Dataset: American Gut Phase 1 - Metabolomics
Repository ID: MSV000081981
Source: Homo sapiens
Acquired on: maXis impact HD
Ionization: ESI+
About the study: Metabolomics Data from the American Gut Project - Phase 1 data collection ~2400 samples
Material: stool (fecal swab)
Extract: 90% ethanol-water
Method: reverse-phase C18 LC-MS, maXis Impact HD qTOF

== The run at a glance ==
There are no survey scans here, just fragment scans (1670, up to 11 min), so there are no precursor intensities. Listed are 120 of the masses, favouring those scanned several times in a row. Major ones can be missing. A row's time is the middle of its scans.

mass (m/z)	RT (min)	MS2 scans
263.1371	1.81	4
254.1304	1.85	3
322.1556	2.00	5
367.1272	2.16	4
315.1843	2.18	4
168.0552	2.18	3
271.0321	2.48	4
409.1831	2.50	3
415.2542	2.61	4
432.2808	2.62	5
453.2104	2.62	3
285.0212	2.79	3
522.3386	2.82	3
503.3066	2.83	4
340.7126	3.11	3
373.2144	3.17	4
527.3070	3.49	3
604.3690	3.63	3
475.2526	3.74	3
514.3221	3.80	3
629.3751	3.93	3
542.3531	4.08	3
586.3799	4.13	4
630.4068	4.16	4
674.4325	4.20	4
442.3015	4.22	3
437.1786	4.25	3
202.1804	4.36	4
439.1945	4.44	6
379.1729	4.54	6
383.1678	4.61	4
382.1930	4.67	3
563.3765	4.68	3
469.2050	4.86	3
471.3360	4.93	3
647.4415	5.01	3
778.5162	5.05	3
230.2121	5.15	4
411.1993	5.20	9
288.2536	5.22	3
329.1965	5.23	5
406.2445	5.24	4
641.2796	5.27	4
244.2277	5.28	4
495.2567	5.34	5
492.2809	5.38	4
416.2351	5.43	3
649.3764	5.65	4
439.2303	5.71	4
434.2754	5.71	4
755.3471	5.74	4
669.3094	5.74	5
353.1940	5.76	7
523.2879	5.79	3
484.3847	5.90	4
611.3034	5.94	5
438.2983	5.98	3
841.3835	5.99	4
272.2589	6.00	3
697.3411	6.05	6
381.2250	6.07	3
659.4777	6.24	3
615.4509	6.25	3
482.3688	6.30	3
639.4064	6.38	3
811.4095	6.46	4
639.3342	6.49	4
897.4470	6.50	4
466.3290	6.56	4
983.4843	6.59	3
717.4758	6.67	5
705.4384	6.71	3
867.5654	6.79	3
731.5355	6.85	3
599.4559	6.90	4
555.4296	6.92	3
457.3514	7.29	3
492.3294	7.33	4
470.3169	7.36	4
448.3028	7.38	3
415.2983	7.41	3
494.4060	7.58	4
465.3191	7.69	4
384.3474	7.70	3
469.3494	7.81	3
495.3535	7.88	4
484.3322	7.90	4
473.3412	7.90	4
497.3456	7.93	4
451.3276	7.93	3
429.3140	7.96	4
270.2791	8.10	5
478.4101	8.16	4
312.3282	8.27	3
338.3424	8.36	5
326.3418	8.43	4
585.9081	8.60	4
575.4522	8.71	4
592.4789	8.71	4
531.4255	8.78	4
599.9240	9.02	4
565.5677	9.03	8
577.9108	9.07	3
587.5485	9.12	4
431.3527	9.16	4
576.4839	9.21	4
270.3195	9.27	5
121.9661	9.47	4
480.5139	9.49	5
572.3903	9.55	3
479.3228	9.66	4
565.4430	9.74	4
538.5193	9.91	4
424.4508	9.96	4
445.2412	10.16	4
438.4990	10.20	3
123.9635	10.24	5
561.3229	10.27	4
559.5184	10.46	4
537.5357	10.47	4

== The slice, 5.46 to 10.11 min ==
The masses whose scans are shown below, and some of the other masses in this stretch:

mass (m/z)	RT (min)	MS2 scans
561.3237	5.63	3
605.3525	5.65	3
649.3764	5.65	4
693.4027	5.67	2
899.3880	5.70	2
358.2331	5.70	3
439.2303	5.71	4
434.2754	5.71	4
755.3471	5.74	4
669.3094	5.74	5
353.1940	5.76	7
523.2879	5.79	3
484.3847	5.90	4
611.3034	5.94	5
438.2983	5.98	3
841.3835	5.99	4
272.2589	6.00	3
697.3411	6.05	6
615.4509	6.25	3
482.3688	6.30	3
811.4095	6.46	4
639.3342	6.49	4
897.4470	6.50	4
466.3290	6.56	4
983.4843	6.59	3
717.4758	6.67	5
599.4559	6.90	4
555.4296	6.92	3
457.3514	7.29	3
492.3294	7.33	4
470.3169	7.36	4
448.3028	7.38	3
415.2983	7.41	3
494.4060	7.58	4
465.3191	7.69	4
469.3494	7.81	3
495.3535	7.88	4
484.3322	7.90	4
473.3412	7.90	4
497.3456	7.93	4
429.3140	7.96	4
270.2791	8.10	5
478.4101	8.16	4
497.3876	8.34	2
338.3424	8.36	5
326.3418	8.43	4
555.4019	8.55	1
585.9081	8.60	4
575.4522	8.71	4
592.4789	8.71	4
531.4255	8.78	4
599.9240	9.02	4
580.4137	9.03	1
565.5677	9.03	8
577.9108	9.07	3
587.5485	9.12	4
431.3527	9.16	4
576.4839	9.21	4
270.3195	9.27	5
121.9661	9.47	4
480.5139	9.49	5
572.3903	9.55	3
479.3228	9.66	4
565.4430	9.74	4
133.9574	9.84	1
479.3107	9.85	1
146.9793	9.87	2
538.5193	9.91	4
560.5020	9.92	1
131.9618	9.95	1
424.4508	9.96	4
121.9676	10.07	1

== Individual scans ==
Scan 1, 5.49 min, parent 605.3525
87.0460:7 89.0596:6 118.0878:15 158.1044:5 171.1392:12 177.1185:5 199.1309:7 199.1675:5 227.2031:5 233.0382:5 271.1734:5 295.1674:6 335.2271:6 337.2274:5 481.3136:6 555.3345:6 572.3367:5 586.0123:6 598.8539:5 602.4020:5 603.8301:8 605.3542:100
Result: Low-mass fragments fit 89.0596 C4H9O2+. Possible markers: 89.0596 (polyethylene glycol unit).

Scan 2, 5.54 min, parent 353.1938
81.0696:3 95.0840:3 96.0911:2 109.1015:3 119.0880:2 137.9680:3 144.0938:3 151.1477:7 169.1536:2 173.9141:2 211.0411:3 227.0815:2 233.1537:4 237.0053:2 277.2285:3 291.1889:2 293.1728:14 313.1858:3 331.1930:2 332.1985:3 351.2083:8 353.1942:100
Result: Tentative composition C17H30NaO6+.

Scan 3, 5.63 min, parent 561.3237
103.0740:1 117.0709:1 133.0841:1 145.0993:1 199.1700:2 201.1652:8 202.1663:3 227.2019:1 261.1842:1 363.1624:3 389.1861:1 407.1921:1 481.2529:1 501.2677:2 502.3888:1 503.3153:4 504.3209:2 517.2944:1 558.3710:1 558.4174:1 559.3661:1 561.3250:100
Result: Ion formula C26H50NaO11+; adduct and structure open. This scan alone may not settle the call.

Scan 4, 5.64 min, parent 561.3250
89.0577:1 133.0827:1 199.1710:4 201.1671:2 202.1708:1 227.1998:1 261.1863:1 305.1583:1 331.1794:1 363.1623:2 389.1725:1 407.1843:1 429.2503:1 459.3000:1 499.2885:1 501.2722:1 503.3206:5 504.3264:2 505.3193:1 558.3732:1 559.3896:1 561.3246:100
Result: Likely CCCCCCCCCC(=O)OCCOCCOCCOCCOCCOCCOCCOCC(=O)O (C26H50O11, [M+Na]+).

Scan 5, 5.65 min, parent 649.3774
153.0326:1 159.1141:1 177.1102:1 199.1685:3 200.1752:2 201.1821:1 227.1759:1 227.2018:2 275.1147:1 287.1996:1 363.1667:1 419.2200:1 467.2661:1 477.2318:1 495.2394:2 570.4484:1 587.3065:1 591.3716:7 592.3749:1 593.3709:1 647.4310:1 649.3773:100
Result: Tentative composition C30H58NaO13+. This scan alone may not settle the call.
Peak assignments:
  199.1685 = C12H23O2+
  287.1996 = C19H27O2+
  477.2318 = C20H38NaO11+ (loss of C10H20O2)
  495.2394 = C20H40NaO12+ (loss of C10H18O)
  649.3773 = precursor

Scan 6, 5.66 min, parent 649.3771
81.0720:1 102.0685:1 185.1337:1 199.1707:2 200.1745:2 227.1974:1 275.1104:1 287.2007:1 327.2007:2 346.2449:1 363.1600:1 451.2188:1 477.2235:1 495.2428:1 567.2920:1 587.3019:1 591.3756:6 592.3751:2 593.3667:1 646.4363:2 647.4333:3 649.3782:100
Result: Tentative composition C30H58NaO13+.
Peak assignments:
  287.2007 = C19H27O2+
  327.2007 = C14H31O8+
  363.1600 = C14H28NaO9+
  451.2188 = C20H35O11+
  591.3756 = C30H55O11+
  649.3782 = precursor

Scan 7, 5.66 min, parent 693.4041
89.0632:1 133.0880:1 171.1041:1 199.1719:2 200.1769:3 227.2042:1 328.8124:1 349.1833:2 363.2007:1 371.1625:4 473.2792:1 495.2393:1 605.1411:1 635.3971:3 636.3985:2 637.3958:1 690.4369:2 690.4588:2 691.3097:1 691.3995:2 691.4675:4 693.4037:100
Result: Tentative composition C32H62NaO14+. This ion alone may not settle the call.

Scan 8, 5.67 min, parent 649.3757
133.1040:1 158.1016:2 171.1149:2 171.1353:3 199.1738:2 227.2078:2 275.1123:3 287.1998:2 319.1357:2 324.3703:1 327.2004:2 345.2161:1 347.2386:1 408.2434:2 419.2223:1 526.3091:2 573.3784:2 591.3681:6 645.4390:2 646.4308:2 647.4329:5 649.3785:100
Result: Tentative composition C30H58NaO13+. This scan alone may not settle the call.

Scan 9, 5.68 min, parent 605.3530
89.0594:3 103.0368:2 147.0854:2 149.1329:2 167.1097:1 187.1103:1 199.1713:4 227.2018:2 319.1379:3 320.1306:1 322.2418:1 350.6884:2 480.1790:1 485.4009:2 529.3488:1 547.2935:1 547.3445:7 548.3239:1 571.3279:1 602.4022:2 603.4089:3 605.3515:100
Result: Tentative composition C30H53O12+.

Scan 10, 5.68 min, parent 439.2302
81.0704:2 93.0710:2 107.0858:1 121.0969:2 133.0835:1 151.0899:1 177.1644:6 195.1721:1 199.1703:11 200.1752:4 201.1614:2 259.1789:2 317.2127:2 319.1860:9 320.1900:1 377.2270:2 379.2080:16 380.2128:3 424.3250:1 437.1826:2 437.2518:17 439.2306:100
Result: Tentative composition C21H36NaO8+. This scan alone may not settle the call.

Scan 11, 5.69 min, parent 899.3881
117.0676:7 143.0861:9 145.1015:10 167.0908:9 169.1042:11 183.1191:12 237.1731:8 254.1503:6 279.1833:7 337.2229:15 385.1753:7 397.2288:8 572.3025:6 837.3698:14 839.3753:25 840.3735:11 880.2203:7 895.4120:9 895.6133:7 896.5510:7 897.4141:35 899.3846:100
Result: Tentative composition C41H64NaO20+. This scan alone may not settle the call.

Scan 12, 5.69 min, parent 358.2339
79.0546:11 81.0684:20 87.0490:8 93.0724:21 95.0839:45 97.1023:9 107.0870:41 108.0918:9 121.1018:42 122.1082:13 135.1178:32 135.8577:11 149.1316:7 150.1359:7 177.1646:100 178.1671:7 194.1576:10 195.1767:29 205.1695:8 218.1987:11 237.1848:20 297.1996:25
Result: Low-mass fragments fit 149.1316 C11H17+, 121.1018 C9H13+, 79.0546 C6H7+.

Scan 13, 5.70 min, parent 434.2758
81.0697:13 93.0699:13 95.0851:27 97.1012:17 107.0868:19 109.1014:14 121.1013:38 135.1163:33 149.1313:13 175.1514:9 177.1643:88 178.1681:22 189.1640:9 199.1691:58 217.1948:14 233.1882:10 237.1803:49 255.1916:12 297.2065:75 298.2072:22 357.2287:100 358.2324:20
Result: Likely formula C21H36O8 ([M+NH4]+, ion C21H40NO8+).
Peak assignments:
  81.0697 = C6H9+
  93.0699 = C7H9+
  95.0851 = C7H11+
  97.1012 = C7H13+
  109.1014 = C8H13+
  121.1013 = C9H13+
  135.1163 = C10H15+
  149.1313 = C11H17+
  177.1643 = C13H21+
  189.1640 = C14H21+
  199.1691 = C12H23O2+
  217.1948 = C16H25+
  233.1882 = C16H25O+
  297.2065 = C17H29O4+ (loss of C4H11NO4)
Chance of each structure for C21H36O8 [M+NH4]+:
  [7-acetyloxy-4,4-bis(3-acetyloxypropyl)heptyl] acetate, CC(=O)OCCCC(CCCOC(C)=O)(CCCOC(C)=O)CCCOC(C)=O (0.07)
  [(2S,3S,4R)-2,3,4-triacetyloxytridecyl] acetate, CCCCCCCCCC(OC(C)=O)C(OC(C)=O)C(COC(C)=O)OC(C)=O (0.05)
  none of these (0.88)

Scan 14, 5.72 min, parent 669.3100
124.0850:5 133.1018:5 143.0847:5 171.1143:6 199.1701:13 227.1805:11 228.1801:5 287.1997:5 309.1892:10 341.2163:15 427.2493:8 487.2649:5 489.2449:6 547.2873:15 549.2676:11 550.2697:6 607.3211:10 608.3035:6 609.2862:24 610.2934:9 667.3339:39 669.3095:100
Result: Ion formula C31H50NaO14+; adduct and structure open. This scan alone may not settle the call.
Peak assignments:
  143.0847 = C11H11+
  199.1701 = C12H23O2+
  287.1997 = C19H27O2+
  309.1892 = C14H29O7+
  341.2163 = C15H33O8+
  487.2649 = C26H40NaO7+ (loss of C5H10O7)
  489.2449 = C25H38NaO8+ (loss of C6H12O6)
  609.2862 = C29H46NaO12+ (loss of C2H4O2)
  669.3095 = precursor

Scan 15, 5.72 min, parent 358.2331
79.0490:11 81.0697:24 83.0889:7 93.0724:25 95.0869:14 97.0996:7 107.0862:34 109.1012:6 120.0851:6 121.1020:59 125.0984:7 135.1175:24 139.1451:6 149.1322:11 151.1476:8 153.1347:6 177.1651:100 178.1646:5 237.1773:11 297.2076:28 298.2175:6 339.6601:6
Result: Tentative composition C21H32N3S+. This scan alone may not settle the call.

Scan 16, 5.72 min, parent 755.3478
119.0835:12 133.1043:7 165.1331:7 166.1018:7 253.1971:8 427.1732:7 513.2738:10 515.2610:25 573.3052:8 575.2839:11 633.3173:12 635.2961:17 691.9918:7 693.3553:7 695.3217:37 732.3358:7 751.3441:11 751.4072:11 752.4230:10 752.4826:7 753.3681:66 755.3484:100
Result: Tentative composition C35H56NaO16+. This ion alone may not settle the call.

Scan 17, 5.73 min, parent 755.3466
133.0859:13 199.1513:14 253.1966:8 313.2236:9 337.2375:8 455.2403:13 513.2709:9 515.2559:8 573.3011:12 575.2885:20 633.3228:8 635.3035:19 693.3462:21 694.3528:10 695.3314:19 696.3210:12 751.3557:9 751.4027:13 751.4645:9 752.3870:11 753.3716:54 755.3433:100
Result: Tentative composition C35H56NaO16+. This ion alone may not settle the call.

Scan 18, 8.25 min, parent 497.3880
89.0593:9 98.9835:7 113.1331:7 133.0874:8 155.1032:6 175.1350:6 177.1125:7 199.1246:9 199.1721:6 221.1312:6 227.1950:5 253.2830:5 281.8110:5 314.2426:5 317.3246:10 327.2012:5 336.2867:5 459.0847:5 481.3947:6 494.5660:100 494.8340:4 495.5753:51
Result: Losses from the precursor: C6H12O6 to 317.3246. Low-mass fragments fit 113.1331 C8H17+, 89.0593 C4H9O2+.

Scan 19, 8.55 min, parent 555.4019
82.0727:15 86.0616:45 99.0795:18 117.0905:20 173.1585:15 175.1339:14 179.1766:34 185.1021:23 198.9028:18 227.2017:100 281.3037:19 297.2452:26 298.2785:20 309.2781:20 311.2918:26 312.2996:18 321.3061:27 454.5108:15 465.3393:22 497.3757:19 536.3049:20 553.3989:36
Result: No annotation.

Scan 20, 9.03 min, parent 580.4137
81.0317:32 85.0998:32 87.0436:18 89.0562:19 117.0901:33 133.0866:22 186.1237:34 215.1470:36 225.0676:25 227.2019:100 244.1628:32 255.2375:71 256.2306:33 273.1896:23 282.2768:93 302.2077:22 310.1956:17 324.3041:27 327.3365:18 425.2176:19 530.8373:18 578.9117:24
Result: Low-mass fragments fit 87.0436 C4H7O2+.

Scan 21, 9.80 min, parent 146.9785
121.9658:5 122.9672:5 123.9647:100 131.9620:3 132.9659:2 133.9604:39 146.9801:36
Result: Likely inorganic or metal-containing ion.

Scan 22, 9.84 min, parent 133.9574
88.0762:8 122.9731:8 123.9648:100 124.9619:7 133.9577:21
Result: Likely inorganic or metal-containing ion.

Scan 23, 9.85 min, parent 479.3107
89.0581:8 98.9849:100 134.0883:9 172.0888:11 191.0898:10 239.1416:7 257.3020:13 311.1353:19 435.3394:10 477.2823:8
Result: Tentative composition C24H48O7P+. This scan alone may not settle the call.
Peak assignments:
  98.9849 = H4O4P+
  172.0888 = C12H12O+•

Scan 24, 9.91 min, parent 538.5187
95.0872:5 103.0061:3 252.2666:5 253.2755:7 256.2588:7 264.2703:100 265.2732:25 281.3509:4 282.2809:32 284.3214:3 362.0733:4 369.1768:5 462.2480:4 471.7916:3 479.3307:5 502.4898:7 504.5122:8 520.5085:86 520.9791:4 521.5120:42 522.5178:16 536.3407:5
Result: Cer 18:1;O2/16:0, C34H67NO3, [M+H]+; ceramide by its class-specific fragments. Double-bond positions are not determined.
Peak assignments:
  252.2666 = C17H34N+
  520.5085 = C34H66NO2+ (loss of H2O)

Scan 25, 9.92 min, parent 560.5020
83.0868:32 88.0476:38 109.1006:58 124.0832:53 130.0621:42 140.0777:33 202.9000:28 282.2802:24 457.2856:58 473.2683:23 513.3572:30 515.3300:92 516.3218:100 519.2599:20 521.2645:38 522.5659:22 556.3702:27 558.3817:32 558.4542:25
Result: Appears at about the same time as scan 24, and together they fit one molecule, C34H67NO3, as [M+H]+ there and [M+Na]+ here. From this scan alone: Ion formula C36H66NO3+; adduct and structure open. This scan alone may not settle the call.

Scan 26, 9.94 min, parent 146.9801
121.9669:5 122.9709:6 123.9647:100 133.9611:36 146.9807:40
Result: Likely inorganic or metal-containing ion.

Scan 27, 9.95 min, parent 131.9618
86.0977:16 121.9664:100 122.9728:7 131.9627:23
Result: Likely inorganic or metal-containing ion.

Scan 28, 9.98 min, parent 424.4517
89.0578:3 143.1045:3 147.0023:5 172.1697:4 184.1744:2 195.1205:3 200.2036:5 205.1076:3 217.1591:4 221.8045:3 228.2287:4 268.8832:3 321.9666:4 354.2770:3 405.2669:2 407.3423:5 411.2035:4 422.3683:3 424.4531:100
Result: Tentative composition C28H58NO+. This scan alone may not settle the call.

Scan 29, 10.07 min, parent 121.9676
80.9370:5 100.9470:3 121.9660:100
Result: Likely inorganic or metal-containing ion. This scan alone may not settle the call.

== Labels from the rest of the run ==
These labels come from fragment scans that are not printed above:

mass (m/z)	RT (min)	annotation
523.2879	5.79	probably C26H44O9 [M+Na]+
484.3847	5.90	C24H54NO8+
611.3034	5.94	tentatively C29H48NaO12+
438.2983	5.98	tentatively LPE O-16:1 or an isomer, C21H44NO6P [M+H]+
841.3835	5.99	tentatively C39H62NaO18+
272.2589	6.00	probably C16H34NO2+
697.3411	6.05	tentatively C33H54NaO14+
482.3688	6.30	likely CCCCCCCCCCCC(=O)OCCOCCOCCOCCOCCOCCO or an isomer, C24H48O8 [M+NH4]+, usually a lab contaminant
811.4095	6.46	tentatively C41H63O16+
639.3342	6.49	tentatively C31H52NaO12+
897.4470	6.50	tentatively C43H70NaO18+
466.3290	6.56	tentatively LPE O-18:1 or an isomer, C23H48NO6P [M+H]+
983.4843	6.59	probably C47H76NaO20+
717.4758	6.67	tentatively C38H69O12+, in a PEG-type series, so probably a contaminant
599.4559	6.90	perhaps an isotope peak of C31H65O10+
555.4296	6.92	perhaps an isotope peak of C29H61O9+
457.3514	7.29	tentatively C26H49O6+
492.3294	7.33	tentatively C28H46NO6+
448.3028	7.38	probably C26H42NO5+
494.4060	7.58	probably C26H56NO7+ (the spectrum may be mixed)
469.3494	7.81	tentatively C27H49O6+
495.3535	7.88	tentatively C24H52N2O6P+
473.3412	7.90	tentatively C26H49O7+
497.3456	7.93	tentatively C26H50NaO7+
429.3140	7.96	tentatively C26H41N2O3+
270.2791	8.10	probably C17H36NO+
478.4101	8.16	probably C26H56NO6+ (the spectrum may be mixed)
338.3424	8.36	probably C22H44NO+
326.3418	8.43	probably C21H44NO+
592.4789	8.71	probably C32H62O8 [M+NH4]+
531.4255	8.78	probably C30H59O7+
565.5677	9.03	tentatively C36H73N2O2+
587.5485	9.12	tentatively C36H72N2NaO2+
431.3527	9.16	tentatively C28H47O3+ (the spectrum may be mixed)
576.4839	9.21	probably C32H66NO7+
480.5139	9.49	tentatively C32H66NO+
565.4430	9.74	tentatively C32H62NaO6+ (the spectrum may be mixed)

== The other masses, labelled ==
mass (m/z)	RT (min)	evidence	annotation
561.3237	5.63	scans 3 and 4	likely CCCCCCCCCC(=O)OCCOCCOCCOCCOCCOCCOCCOCC(=O)O, C26H50O11 [M+Na]+, usually a lab contaminant
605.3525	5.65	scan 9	tentatively C30H53O12+, in a PEG-type series, so probably a contaminant
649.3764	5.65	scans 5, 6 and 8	tentatively C30H58NaO13+, in a PEG-type series, so probably a contaminant
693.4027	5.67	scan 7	tentatively C32H62NaO14+, in a PEG-type series, so probably a contaminant
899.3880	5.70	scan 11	tentatively C41H64NaO20+
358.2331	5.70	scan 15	tentatively C21H32N3S+
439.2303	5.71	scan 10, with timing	probably [M+Na]+ of the molecule that gives 434.2754 (C21H36O8)
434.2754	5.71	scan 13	probably C21H36O8 [M+NH4]+
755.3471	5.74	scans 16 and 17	tentatively C35H56NaO16+
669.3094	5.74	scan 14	probably C31H50NaO14+
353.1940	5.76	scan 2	tentatively C17H30NaO6+
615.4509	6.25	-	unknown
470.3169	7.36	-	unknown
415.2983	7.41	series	probably an ethoxylated polymer, one of a series with steps of C2H4O
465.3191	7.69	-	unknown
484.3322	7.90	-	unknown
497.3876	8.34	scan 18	unknown
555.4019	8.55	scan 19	unknown
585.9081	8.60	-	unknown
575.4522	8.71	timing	probably [M+H]+ of the molecule that gives 592.4789 (C32H62O8)
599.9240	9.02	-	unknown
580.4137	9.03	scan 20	unknown
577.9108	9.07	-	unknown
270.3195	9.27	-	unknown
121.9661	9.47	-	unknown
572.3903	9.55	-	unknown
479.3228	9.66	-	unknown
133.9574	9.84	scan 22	probably an inorganic or metal-containing ion
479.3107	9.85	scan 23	tentatively C24H48O7P+
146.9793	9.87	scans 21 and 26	probably an inorganic or metal-containing ion
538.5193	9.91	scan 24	Cer 18:1;O2/16:0, C34H67NO3 [M+H]+
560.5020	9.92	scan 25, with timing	probably C36H66NO3+, though it may just be [M+Na]+ of the molecule that gives 538.5193 (Cer 18:1;O2/16:0)
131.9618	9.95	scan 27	probably an inorganic or metal-containing ion
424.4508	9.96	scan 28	tentatively C28H58NO+
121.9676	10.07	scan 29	probably an inorganic or metal-containing ion

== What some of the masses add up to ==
- At 5.71 min, 2 masses probably come from one molecule, C21H36O8: 434.2754 [M+NH4]+ and 439.2303 [M+Na]+.
- At 8.71 min, 2 masses probably come from one molecule, C32H62O8: 592.4789 [M+NH4]+ and 575.4522 [M+H]+.